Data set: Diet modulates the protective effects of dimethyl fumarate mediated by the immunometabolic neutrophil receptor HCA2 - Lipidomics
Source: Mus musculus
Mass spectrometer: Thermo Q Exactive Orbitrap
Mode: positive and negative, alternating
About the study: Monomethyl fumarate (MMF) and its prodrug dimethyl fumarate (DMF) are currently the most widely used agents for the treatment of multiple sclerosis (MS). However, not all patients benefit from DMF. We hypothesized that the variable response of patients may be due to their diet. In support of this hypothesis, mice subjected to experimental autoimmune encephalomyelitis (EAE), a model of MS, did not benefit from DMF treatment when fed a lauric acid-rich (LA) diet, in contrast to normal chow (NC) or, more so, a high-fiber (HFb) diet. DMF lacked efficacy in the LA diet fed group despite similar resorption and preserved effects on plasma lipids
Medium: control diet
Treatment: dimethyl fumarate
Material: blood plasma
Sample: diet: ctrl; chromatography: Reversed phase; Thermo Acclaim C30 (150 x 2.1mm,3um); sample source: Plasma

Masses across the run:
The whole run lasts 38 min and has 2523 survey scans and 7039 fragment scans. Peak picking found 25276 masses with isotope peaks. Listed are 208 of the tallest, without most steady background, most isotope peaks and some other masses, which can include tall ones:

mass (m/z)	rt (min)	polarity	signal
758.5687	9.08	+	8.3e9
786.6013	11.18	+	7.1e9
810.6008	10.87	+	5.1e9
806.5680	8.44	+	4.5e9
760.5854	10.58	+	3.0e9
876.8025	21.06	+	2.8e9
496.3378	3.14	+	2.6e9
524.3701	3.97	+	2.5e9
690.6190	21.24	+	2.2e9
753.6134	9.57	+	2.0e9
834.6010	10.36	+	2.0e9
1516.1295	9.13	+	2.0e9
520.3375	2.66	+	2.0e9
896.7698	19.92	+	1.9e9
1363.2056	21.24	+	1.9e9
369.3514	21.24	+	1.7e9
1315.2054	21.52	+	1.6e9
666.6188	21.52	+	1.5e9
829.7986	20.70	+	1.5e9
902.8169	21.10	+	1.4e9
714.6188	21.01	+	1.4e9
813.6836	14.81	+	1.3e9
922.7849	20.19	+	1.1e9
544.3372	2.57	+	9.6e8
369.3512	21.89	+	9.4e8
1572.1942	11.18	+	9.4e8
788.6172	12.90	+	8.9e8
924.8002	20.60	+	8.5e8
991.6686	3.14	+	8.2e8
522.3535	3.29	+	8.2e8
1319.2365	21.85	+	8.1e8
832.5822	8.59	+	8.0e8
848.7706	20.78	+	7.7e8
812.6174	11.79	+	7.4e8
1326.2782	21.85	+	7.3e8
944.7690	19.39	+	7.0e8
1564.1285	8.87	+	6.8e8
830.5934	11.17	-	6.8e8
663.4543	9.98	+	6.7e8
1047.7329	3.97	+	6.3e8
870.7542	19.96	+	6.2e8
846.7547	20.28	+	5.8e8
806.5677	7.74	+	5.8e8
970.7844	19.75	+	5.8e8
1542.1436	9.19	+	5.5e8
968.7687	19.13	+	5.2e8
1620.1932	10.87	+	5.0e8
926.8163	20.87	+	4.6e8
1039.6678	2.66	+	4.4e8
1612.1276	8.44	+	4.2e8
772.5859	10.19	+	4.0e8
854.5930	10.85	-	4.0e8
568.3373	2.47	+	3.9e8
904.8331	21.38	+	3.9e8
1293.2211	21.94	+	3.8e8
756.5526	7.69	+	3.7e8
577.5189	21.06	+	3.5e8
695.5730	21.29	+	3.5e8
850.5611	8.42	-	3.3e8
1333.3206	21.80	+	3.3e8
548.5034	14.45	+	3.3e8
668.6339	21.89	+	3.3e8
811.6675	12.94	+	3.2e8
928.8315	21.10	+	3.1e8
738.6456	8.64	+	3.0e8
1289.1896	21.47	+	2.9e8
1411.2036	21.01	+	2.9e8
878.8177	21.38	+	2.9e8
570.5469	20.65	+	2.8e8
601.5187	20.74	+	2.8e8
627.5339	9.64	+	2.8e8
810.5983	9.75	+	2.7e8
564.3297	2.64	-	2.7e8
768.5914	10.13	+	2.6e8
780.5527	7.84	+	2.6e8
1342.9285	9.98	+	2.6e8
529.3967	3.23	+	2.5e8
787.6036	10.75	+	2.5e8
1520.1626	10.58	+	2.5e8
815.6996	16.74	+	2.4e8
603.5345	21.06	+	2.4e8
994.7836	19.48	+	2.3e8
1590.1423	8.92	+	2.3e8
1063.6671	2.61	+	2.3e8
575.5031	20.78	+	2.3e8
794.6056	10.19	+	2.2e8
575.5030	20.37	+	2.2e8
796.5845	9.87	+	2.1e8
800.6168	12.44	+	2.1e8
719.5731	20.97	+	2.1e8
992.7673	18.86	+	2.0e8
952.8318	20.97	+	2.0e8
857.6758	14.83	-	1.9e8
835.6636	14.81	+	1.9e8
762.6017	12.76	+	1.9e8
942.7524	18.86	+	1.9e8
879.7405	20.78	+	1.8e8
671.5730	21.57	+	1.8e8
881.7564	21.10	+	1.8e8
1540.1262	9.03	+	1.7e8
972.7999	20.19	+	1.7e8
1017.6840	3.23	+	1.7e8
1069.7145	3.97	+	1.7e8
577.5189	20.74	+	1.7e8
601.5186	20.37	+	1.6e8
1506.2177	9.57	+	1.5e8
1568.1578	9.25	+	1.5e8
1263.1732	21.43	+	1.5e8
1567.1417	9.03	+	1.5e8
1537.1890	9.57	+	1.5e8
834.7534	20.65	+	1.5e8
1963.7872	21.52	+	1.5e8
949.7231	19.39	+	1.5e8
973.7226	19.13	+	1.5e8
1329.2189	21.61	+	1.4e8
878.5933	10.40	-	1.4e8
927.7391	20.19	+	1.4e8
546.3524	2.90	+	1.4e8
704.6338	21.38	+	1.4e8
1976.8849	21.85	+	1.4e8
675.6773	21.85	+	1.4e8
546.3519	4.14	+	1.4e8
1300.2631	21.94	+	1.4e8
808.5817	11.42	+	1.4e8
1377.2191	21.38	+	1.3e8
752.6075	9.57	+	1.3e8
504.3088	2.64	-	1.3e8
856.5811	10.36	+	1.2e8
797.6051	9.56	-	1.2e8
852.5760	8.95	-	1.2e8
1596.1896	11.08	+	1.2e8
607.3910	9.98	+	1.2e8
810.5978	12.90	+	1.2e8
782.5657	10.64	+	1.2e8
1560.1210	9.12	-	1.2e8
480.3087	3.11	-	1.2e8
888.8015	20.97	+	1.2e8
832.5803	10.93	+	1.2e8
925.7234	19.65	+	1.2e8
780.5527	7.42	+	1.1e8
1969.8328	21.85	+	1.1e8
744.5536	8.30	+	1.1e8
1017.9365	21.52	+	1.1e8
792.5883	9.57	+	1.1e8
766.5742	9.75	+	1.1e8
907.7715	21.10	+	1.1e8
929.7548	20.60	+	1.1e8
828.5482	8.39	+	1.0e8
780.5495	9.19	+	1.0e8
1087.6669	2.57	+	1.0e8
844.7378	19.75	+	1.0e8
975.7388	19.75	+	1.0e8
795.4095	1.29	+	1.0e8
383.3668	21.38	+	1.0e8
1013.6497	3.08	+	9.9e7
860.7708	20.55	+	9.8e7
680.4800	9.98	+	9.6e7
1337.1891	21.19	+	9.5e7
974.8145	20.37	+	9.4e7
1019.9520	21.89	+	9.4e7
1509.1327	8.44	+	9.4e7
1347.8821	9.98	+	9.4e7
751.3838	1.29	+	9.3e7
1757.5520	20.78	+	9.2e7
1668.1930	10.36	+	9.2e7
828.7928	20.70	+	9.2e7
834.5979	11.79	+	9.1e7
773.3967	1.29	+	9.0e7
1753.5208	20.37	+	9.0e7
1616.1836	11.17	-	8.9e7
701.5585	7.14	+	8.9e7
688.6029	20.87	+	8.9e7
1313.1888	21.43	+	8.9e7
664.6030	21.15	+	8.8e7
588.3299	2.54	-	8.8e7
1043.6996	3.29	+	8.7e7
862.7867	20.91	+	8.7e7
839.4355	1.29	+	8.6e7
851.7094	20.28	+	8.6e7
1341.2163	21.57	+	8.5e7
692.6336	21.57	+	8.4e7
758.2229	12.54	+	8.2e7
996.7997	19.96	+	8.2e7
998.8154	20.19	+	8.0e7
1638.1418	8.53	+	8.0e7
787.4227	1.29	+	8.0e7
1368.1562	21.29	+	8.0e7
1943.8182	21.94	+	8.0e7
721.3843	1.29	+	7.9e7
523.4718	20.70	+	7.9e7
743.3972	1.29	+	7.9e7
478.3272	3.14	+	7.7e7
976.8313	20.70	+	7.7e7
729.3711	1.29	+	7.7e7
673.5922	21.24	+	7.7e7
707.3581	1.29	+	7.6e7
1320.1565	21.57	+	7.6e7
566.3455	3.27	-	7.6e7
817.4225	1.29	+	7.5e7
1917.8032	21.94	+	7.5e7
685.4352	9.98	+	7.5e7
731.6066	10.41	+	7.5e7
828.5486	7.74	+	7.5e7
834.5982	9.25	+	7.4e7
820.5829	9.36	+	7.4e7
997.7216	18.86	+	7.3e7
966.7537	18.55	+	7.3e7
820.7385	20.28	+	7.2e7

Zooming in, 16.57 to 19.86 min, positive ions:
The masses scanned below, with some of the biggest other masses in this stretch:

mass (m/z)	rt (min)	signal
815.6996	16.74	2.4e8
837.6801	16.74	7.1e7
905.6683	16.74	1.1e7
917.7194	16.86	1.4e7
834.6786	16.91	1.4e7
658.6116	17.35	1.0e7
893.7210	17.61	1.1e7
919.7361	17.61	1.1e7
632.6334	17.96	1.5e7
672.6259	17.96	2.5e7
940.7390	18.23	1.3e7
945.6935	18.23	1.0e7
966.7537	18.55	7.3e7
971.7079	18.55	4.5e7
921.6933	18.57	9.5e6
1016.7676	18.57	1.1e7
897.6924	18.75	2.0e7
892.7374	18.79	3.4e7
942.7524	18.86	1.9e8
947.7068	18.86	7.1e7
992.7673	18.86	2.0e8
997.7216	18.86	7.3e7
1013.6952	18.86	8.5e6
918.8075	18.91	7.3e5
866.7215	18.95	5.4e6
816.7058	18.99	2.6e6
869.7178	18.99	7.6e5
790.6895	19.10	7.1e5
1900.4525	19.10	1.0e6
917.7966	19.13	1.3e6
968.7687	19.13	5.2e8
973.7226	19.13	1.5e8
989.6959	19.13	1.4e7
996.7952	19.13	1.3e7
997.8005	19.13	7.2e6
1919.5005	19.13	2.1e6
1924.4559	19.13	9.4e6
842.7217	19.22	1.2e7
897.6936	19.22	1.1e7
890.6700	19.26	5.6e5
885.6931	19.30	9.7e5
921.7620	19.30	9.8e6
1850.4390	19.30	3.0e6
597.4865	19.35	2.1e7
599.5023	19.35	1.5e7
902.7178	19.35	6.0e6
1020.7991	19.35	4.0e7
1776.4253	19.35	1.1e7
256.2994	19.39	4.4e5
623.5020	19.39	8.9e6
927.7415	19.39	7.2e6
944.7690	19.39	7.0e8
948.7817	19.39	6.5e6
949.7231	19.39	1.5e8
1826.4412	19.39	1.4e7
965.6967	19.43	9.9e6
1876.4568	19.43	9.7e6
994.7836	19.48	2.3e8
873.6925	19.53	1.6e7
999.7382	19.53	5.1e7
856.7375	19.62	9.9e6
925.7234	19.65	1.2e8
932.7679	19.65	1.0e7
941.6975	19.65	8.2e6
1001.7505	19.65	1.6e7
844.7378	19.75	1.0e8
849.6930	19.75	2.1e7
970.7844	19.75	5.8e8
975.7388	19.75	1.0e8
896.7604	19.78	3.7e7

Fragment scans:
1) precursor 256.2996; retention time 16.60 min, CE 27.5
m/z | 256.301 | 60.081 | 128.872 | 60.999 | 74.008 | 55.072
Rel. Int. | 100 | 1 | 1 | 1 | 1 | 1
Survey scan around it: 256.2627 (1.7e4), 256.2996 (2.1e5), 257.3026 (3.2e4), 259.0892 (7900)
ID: The ion is C17H38N+.

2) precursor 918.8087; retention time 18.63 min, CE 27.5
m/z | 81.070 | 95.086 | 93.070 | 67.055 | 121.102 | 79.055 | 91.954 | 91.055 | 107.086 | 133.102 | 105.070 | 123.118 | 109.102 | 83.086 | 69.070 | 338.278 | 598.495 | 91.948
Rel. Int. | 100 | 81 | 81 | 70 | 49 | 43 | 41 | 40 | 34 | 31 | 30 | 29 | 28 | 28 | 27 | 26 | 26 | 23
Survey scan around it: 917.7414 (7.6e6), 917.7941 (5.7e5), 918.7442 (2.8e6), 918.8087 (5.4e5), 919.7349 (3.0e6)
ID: Likely formula C57H104O7 ([M+NH4]+, ion C57H108NO7+). Confidence 0.74. The spectrum may be mixed.
Peaks: 67.055 C5H7+ | 69.070 C5H9+ | 79.055 C6H7+ | 81.070 C6H9+ | 83.086 C6H11+ | 91.055 C7H7+ | 93.070 C7H9+ | 95.086 C7H11+ | 105.070 C8H9+ | 107.086 C8H11+ | 109.102 C8H13+ | 121.102 C9H13+ | 123.118 C9H15+ | 133.102 C10H13+

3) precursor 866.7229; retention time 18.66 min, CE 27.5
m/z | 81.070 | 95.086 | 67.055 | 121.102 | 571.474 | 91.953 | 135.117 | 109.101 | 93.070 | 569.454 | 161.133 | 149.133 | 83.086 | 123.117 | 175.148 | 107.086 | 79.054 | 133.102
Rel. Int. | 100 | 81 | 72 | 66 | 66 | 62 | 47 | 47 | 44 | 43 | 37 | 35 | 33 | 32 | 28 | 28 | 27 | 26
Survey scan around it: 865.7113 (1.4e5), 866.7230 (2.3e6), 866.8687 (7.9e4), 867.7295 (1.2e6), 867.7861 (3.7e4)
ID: Lipid: TG 52:7 (C55H92O6, [M+NH4]+).
Peaks: 67.055 C5H7+ | 79.054 C6H7+ | 81.070 C6H9+ | 83.086 C6H11+ | 93.070 C7H9+ | 95.086 C7H11+ | 107.086 C8H11+ | 109.101 C8H13+ | 121.102 C9H13+ | 123.117 C9H15+ | 133.102 C10H13+ | 135.117 C10H15+ | 149.133 C11H17+ | 161.133 C12H17+ | 175.148 C13H19+ | 571.474 C37H63O4+

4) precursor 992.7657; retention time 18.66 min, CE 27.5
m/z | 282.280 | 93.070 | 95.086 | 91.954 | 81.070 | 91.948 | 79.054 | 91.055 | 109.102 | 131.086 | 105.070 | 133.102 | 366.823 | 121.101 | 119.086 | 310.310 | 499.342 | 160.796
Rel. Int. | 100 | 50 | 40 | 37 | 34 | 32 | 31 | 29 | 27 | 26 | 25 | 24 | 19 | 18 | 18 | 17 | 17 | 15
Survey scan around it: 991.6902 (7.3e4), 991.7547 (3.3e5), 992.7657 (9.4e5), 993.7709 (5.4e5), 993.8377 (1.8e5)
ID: By mass alone: 133.102 C10H13+, 131.086 C10H11+, 121.101 C9H13+, 119.086 C9H11+, 109.102 C8H13+, 105.070 C8H9+, 95.086 C7H11+, 93.070 C7H9+, 91.055 C7H7+, 81.070 C6H9+, 79.054 C6H7+. Formula: undetermined. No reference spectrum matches.

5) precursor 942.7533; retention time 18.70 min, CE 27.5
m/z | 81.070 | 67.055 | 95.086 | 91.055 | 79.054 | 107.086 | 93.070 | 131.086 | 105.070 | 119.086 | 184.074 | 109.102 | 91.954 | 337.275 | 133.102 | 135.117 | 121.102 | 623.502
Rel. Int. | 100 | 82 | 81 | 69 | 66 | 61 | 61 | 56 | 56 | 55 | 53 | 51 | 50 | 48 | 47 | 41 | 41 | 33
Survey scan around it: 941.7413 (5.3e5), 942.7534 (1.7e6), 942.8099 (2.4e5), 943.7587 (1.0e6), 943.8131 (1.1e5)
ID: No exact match. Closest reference: TG 60:12 ([M+NH4]+ 968.7702), shifted by -26.0157 (-C2H2). Likely C61H96O6, observed as [M+NH4]+. Treat the relationship as a lead only.
Peaks: 67.055 C5H7+ | 79.054 C6H7+ | 81.070 C6H9+ | 91.055 C7H7+ | 93.070 C7H9+ | 95.086 C7H11+ | 105.070 C8H9+ | 107.086 C8H11+ | 109.102 C8H13+ | 119.086 C9H11+ | 121.102 C9H13+ | 131.086 C10H11+ | 133.102 C10H13+ | 135.117 C10H15+ | 337.275 C21H37O3+ | 623.502 C41H67O4+

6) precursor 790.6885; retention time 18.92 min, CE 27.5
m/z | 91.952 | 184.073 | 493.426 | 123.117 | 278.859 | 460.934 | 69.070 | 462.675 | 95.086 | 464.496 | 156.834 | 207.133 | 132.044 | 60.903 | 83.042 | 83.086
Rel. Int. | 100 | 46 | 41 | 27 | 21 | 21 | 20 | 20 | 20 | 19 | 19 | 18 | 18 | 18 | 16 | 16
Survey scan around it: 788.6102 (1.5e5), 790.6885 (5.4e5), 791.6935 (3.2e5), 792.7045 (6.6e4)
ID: By mass alone: 123.117 C9H15+, 95.086 C7H11+, 83.086 C6H11+, 69.070 C5H9+. Formula: undetermined. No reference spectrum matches.

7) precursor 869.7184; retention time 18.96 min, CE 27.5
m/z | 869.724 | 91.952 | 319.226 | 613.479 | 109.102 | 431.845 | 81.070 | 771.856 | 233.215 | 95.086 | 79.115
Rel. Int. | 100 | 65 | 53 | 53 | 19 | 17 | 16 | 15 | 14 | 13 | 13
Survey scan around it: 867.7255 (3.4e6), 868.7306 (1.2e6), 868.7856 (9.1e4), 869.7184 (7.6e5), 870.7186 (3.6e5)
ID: By mass alone: 109.102 C8H13+, 95.086 C7H11+, 81.070 C6H9+. Formula: undetermined. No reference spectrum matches.

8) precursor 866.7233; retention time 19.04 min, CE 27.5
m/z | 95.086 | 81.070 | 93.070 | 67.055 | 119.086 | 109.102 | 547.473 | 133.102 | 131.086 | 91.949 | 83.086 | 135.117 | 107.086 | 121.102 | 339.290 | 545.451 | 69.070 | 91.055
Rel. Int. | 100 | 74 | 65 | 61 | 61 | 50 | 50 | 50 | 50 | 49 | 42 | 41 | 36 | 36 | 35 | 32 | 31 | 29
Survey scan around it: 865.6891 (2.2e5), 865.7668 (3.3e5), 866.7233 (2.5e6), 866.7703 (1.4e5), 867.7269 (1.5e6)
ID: Ion formula probably C55H96NO6+.
Peaks: 67.055 C5H7+ | 69.070 C5H9+ | 81.070 C6H9+ | 83.086 C6H11+ | 91.055 C7H7+ | 93.070 C7H9+ | 95.086 C7H11+ | 107.086 C8H11+ | 109.102 C8H13+ | 119.086 C9H11+ | 121.102 C9H13+ | 131.086 C10H11+ | 133.102 C10H13+ | 135.117 C10H15+ | 339.290 C21H39O3+ | 547.473 C35H63O4+

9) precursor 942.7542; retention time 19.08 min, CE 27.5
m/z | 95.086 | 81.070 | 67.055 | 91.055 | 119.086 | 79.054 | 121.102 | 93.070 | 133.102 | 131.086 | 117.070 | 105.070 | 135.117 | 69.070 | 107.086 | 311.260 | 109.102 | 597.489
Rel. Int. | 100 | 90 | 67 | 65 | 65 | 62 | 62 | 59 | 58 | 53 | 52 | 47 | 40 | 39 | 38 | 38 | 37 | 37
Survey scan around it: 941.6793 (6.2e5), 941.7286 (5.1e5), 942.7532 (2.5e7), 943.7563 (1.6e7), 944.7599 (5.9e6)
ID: Likely formula C61H96O6 ([M+NH4]+, ion C61H100NO6+). Confidence 0.98. Class: Glycerolipids.
Peaks: 67.055 C5H7+ | 69.070 C5H9+ | 79.054 C6H7+ | 81.070 C6H9+ | 91.055 C7H7+ | 93.070 C7H9+ | 95.086 C7H11+ | 105.070 C8H9+ | 107.086 C8H11+ | 109.102 C8H13+ | 117.070 C9H9+ | 119.086 C9H11+ | 121.102 C9H13+ | 131.086 C10H11+ | 133.102 C10H13+ | 135.117 C10H15+ | 311.260 C19H35O3+ | 597.489 C39H65O4+

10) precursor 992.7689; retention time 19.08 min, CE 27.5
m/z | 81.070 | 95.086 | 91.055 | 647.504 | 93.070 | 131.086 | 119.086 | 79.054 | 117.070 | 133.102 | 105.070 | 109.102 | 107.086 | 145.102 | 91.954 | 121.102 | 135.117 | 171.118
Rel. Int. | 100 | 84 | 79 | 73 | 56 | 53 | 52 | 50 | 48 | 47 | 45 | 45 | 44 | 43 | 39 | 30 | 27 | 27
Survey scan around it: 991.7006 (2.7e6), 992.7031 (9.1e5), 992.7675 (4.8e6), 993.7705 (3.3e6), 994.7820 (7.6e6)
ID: The ion is C65H102NO6+. Confidence 1.00.
Peaks: 79.054 C6H7+ | 81.070 C6H9+ | 91.055 C7H7+ | 93.070 C7H9+ | 95.086 C7H11+ | 105.070 C8H9+ | 107.086 C8H11+ | 109.102 C8H13+ | 117.070 C9H9+ | 119.086 C9H11+ | 121.102 C9H13+ | 131.086 C10H11+ | 133.102 C10H13+ | 135.117 C10H15+ | 145.102 C11H13+ | 171.118 C13H15+ | 647.504 C43H67O4+

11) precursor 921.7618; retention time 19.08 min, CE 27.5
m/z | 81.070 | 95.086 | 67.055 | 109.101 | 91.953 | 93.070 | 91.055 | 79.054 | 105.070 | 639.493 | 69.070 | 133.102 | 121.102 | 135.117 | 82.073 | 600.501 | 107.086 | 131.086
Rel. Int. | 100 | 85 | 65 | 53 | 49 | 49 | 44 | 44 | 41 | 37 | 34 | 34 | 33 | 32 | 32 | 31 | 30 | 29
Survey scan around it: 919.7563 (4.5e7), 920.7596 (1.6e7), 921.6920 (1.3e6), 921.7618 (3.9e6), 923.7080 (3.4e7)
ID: The ion is C58H101N2O6+. Another ion of the same compound would help confirm this. Confidence 0.92.
Peaks: 67.055 C5H7+ | 69.070 C5H9+ | 79.054 C6H7+ | 81.070 C6H9+ | 91.055 C7H7+ | 93.070 C7H9+ | 95.086 C7H11+ | 105.070 C8H9+ | 107.086 C8H11+ | 109.101 C8H13+ | 121.102 C9H13+ | 131.086 C10H11+ | 133.102 C10H13+ | 135.117 C10H15+ | 600.501 C38H66NO4+

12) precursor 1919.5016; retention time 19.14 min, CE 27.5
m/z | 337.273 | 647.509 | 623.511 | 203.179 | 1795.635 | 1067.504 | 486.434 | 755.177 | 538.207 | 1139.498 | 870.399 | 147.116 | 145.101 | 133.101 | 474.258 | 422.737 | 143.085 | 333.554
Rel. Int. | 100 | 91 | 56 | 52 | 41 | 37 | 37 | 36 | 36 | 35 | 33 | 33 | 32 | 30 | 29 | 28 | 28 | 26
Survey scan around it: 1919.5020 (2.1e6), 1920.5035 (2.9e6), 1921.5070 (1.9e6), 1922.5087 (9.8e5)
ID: The ion is C126H200NO12+. Another ion of the same compound would help confirm this. Much of the strong signal is not assigned to this ion.

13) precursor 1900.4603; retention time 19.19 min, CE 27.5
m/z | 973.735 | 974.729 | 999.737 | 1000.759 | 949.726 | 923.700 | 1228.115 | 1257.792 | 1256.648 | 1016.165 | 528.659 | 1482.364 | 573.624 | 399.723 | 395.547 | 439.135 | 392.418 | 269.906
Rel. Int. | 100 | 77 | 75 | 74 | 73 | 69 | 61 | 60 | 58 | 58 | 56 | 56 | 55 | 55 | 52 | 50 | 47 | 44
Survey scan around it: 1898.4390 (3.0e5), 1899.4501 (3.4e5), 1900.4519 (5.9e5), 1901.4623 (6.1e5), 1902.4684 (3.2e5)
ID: Ion formula probably C124H196NaO12+. Another ion of the same compound would help confirm this. Much of the strong signal is not assigned to this ion.

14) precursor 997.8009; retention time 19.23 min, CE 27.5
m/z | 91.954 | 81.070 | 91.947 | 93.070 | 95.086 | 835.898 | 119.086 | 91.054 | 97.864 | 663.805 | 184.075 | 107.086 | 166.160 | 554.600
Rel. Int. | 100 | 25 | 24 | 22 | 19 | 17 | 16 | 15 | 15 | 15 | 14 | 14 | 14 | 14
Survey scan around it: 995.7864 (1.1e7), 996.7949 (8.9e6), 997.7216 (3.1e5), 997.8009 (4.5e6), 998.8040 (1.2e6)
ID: By mass alone: 166.160 C11H20N+, 119.086 C9H11+, 107.086 C8H11+, 95.086 C7H11+, 93.070 C7H9+, 91.054 C7H7+, 81.070 C6H9+. Formula: undetermined. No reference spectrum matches.

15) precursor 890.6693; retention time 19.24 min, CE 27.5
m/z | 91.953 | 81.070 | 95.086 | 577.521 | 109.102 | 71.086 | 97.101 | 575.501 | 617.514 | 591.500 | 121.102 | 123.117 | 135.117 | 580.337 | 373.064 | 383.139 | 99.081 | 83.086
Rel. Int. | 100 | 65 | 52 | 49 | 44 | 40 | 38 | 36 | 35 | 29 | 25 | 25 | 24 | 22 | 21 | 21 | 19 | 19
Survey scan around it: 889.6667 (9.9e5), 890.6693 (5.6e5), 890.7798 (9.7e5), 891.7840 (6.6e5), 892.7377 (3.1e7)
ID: By mass alone: 135.117 C10H15+, 123.117 C9H15+, 121.102 C9H13+, 109.102 C8H13+, 97.101 C7H13+, 95.086 C7H11+, 83.086 C6H11+, 81.070 C6H9+, 71.086 C5H11+. Formula: undetermined. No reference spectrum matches. The spectrum may be mixed.

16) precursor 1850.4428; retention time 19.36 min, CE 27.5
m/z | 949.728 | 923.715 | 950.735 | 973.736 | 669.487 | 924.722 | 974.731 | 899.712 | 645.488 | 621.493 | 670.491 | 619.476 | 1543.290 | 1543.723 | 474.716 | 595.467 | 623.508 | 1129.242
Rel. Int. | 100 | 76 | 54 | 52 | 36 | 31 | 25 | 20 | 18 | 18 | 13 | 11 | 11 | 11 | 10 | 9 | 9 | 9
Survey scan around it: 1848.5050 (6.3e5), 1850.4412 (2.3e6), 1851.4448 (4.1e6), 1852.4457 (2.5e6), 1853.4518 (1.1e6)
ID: Ion formula probably C122H193O12+. Another ion of the same compound would help confirm this. Much of the strong signal is not assigned to this ion.

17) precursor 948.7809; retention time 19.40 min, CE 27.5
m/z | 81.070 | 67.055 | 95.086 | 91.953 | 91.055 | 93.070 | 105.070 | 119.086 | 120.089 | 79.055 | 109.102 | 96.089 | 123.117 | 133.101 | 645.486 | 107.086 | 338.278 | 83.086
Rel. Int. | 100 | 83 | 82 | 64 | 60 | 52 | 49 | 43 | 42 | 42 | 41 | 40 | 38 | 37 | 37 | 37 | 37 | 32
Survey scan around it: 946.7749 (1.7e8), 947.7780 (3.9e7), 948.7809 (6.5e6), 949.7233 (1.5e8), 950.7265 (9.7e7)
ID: By mass alone: 133.101 C10H13+, 123.117 C9H15+, 119.086 C9H11+, 109.102 C8H13+, 107.086 C8H11+, 105.070 C8H9+, 95.086 C7H11+, 93.070 C7H9+, 91.055 C7H7+, 83.086 C6H11+, 81.070 C6H9+, 79.055 C6H7+, 67.055 C5H7+. Formula: undetermined. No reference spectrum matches.

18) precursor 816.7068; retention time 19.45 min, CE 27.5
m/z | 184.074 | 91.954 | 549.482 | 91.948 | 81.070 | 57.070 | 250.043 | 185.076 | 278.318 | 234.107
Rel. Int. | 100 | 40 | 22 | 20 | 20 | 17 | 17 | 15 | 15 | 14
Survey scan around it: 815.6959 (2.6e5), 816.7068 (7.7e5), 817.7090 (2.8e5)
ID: By mass alone: 81.070 C6H9+, 57.070 C4H9+. Formula: undetermined. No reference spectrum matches.

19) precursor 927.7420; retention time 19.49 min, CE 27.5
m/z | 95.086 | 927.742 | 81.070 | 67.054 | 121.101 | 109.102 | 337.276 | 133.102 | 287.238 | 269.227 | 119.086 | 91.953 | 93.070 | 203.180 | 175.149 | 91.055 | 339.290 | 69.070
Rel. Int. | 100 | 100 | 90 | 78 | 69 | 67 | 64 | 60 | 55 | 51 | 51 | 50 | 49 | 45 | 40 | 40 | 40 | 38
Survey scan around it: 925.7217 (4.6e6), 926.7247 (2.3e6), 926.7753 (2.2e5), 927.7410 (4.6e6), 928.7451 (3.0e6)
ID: Ion formula probably C59H100NaO6+.
Peaks: 67.054 C5H7+ | 69.070 C5H9+ | 81.070 C6H9+ | 91.055 C7H7+ | 93.070 C7H9+ | 95.086 C7H11+ | 109.102 C8H13+ | 119.086 C9H11+ | 121.101 C9H13+ | 133.102 C10H13+ | 175.149 C13H19+ | 203.180 C15H23+ | 269.227 C20H29+ | 287.238 C20H31O+ | 337.276 C21H37O3+ | 927.742 C59H100NaO6+ precursor

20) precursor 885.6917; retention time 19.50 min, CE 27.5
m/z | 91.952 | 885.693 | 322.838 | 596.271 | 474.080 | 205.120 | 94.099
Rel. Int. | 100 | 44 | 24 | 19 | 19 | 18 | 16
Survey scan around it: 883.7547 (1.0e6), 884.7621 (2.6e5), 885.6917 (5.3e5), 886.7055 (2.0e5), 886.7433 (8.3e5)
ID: Ion formula probably C56H94NaO6+. Another ion of the same compound would help confirm this. Much of the strong signal is not assigned to this ion.

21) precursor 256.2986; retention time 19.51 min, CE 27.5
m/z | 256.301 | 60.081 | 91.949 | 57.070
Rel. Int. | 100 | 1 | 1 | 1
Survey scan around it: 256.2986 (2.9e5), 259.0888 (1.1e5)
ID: Likely Trimethyltetradecylammonium, CCCCCCCCCCCCCC[N+](C)(C)C or a close isomer (C17H38N, [M]+). Confidence 0.78.
Peaks: 57.070 C4H9+ | 60.081 C3H10N+ | 256.301 C17H38N+ precursor

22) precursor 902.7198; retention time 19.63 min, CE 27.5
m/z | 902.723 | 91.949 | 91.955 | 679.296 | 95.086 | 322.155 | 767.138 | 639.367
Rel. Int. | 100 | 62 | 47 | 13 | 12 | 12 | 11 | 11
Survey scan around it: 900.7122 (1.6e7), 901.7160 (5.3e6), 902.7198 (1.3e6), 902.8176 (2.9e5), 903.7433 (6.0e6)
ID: The ion is C56H97NNaO6+. Another ion of the same compound would help confirm this. Much of the strong signal is not assigned to this ion.

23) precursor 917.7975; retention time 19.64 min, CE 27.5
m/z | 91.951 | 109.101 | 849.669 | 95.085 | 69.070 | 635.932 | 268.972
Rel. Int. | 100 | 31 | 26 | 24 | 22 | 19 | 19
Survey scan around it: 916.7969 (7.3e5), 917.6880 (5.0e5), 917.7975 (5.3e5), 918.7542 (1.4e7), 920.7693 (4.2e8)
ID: By mass alone: 109.101 C8H13+, 95.085 C7H11+, 69.070 C5H9+. Formula: undetermined. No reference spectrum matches.

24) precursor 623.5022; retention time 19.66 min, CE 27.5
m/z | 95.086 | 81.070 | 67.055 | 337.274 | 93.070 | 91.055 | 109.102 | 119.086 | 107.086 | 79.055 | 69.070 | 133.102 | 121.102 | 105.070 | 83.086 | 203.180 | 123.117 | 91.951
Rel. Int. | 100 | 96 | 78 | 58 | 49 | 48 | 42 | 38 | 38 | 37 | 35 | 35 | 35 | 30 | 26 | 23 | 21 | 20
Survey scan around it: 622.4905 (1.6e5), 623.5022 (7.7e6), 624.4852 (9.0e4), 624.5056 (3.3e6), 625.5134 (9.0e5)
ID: The ion is C41H67O4+. Confidence 0.97.
Peaks: 67.055 C5H7+ | 69.070 C5H9+ | 79.055 C6H7+ | 81.070 C6H9+ | 83.086 C6H11+ | 91.055 C7H7+ | 93.070 C7H9+ | 95.086 C7H11+ | 105.070 C8H9+ | 107.086 C8H11+ | 109.102 C8H13+ | 119.086 C9H11+ | 121.102 C9H13+ | 123.117 C9H15+ | 133.102 C10H13+ | 203.180 C15H23+ | 337.274 C21H37O3+

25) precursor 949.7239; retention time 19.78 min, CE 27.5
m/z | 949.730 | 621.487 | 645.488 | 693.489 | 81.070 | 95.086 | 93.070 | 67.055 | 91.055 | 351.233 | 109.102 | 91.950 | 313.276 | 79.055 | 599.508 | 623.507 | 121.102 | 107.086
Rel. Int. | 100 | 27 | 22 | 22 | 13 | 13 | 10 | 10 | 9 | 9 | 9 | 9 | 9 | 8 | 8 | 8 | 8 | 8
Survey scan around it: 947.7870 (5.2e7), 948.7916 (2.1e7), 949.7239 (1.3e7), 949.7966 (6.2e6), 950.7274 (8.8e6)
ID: Ion formula probably C61H98NaO6+.
Peaks: 67.055 C5H7+ | 79.055 C6H7+ | 81.070 C6H9+ | 91.055 C7H7+ | 93.070 C7H9+ | 95.086 C7H11+ | 107.086 C8H11+ | 109.102 C8H13+ | 121.102 C9H13+ | 313.276 C19H37O3+ | 599.508 C39H67O4+ | 693.489 C45H66NaO4+ | 949.730 C61H98NaO6+ precursor

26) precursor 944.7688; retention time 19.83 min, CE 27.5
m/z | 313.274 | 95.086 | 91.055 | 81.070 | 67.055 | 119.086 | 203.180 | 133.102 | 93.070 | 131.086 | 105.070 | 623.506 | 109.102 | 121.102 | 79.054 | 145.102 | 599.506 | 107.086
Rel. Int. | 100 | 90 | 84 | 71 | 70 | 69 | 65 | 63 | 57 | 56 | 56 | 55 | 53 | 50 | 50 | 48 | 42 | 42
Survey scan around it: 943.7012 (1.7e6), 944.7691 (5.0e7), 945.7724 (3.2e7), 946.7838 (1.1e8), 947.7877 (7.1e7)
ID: Comes out with scan 25, and the two masses fit one molecule, C61H98O6, as [M+Na]+ there and [M+NH4]+ here. The ion is then C61H102NO6+.
Peaks: 67.055 C5H7+ | 79.054 C6H7+ | 81.070 C6H9+ | 91.055 C7H7+ | 93.070 C7H9+ | 95.086 C7H11+ | 105.070 C8H9+ | 107.086 C8H11+ | 109.102 C8H13+ | 119.086 C9H11+ | 121.102 C9H13+ | 131.086 C10H11+ | 133.102 C10H13+ | 145.102 C11H13+ | 203.180 C15H23+ | 313.274 C19H37O3+ | 599.506 C39H67O4+ | 623.506 C41H67O4+

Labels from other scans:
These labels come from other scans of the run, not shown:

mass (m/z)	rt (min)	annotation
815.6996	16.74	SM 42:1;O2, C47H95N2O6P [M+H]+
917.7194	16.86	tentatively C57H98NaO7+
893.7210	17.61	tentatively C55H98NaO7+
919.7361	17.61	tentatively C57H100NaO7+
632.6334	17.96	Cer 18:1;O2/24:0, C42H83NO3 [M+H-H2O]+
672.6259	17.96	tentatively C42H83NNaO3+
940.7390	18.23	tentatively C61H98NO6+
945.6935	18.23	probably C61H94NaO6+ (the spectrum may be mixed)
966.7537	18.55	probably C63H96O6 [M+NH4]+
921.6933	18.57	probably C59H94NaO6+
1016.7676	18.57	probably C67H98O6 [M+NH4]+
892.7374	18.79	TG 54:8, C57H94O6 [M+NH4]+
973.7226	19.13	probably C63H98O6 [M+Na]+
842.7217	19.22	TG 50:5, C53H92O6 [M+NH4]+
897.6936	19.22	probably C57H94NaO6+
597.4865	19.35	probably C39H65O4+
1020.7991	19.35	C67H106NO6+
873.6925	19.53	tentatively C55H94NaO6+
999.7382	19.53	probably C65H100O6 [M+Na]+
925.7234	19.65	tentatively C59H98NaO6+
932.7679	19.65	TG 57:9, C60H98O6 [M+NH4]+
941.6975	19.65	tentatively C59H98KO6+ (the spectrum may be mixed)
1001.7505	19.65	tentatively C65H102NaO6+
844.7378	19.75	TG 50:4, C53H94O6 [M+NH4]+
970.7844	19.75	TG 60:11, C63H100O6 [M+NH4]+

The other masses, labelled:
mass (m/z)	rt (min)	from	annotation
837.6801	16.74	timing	probably [M+Na]+ of the molecule that gives 815.6996 (SM 42:1;O2)
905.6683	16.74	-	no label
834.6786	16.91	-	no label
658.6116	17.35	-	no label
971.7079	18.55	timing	probably [M+Na]+ of the molecule that gives 966.7537 (C63H96O6)
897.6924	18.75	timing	probably [M+Na]+ of the molecule that gives 892.7374 (TG 54:8)
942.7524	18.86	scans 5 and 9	probably C61H96O6 [M+NH4]+
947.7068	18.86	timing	probably [M+Na]+ of the molecule that gives 942.7524 (C61H96O6)
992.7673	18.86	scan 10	C65H102NO6+, which with 997.7216 and 1013.6952 fits [M+NH4]+ of C65H98O6
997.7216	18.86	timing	probably [M+Na]+ of the molecule that gives 992.7673 (C65H98O6)
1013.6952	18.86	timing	probably [M+K]+ of the molecule that gives 992.7673 (C65H98O6)
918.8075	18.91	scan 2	probably C57H104O7 [M+NH4]+ (the spectrum may be mixed)
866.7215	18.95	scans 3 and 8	TG 52:7, C55H92O6 [M+NH4]+
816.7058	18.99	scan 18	no label
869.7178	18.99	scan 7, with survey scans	probably an isotope peak of 866.7215
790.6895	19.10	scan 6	no label
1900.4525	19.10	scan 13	tentatively C124H196NaO12+ (the spectrum may be mixed)
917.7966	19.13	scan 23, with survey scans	probably an isotope peak of 916.7939
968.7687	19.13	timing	probably [M+NH4]+ of the molecule that gives 973.7226 (C63H98O6)
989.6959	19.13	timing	probably [M+K]+ of the molecule that gives 973.7226 (C63H98O6)
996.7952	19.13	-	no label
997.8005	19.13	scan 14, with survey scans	probably an isotope peak of 996.7952
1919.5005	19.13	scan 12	probably C126H200NO12+ (the spectrum may be mixed)
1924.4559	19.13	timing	probably [2M+Na]+ of the molecule that gives 973.7226 (C63H98O6)
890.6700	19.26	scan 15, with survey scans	probably an isotope peak of 889.6665
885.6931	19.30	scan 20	tentatively C56H94NaO6+ (the spectrum may be mixed)
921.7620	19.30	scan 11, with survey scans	probably an isotope peak of 918.7531, and not the ion that its scan alone suggests
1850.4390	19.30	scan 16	tentatively C122H193O12+ (the spectrum may be mixed)
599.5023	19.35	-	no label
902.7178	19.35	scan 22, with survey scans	probably an isotope peak of 899.7081, and not the ion that its scan alone suggests
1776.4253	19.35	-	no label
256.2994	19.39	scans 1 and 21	likely Trimethyltetradecylammonium or an isomer, C17H38N [M]+, usually a lab contaminant
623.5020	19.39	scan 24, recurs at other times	C41H67O4+ (perhaps background, or a peak's tail)
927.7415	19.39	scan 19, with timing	tentatively C59H100NaO6+, though it may just be [M+H]+ of the molecule that gives 944.7690 (C61H98O6)
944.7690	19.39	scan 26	probably C61H98O6 [M+NH4]+
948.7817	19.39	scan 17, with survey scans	probably an isotope peak of 944.7690
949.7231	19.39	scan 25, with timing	probably [M+Na]+ of the molecule that gives 944.7690 (C61H98O6)
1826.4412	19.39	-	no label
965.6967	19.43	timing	probably [M+K]+ of the molecule that gives 944.7690 (C61H98O6)
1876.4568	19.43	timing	probably [2M+Na]+ of the molecule that gives 944.7690 (C61H98O6)
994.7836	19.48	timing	probably [M+NH4]+ of the molecule that gives 999.7382 (C65H100O6)
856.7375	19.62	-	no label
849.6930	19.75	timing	probably [M+Na]+ of the molecule that gives 844.7378 (TG 50:4)
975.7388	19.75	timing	probably [M+Na]+ of the molecule that gives 970.7844 (TG 60:11)
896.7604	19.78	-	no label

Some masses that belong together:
- At 16.74 min, 2 masses probably come from one molecule, SM 42:1;O2 (C47H95N2O6P): 815.6996 [M+H]+ and 837.6801 [M+Na]+.
- At 18.55 min, 2 masses probably come from one molecule, C63H96O6: 966.7537 [M+NH4]+ and 971.7079 [M+Na]+.
- At 18.79 min, 2 masses probably come from one molecule, TG 54:8 (C57H94O6): 892.7374 [M+NH4]+ and 897.6924 [M+Na]+.
- At 18.86 min, 2 masses probably come from one molecule, C61H96O6: 942.7524 [M+NH4]+ and 947.7068 [M+Na]+.
- At 18.86 min, 3 masses probably come from one molecule, C65H98O6: 992.7673 [M+NH4]+, 997.7216 [M+Na]+ and 1013.6952 [M+K]+.
- At 19.13 min, 4 masses probably come from one molecule, C63H98O6: 973.7226 [M+Na]+, 968.7687 [M+NH4]+, 989.6959 [M+K]+ and 1924.4559 [2M+Na]+.
- At 19.39 min, 4 masses probably come from one molecule, C61H98O6: 944.7690 [M+NH4]+, 949.7231 [M+Na]+, 965.6967 [M+K]+ and 1876.4568 [2M+Na]+.
- At 19.53 min, 2 masses probably come from one molecule, C65H100O6: 999.7382 [M+Na]+ and 994.7836 [M+NH4]+.
- At 19.75 min, 2 masses probably come from one molecule, TG 60:11 (C63H100O6): 970.7844 [M+NH4]+ and 975.7388 [M+Na]+.
- At 19.75 min, 2 masses probably come from one molecule, TG 50:4 (C53H94O6): 844.7378 [M+NH4]+ and 849.6930 [M+Na]+.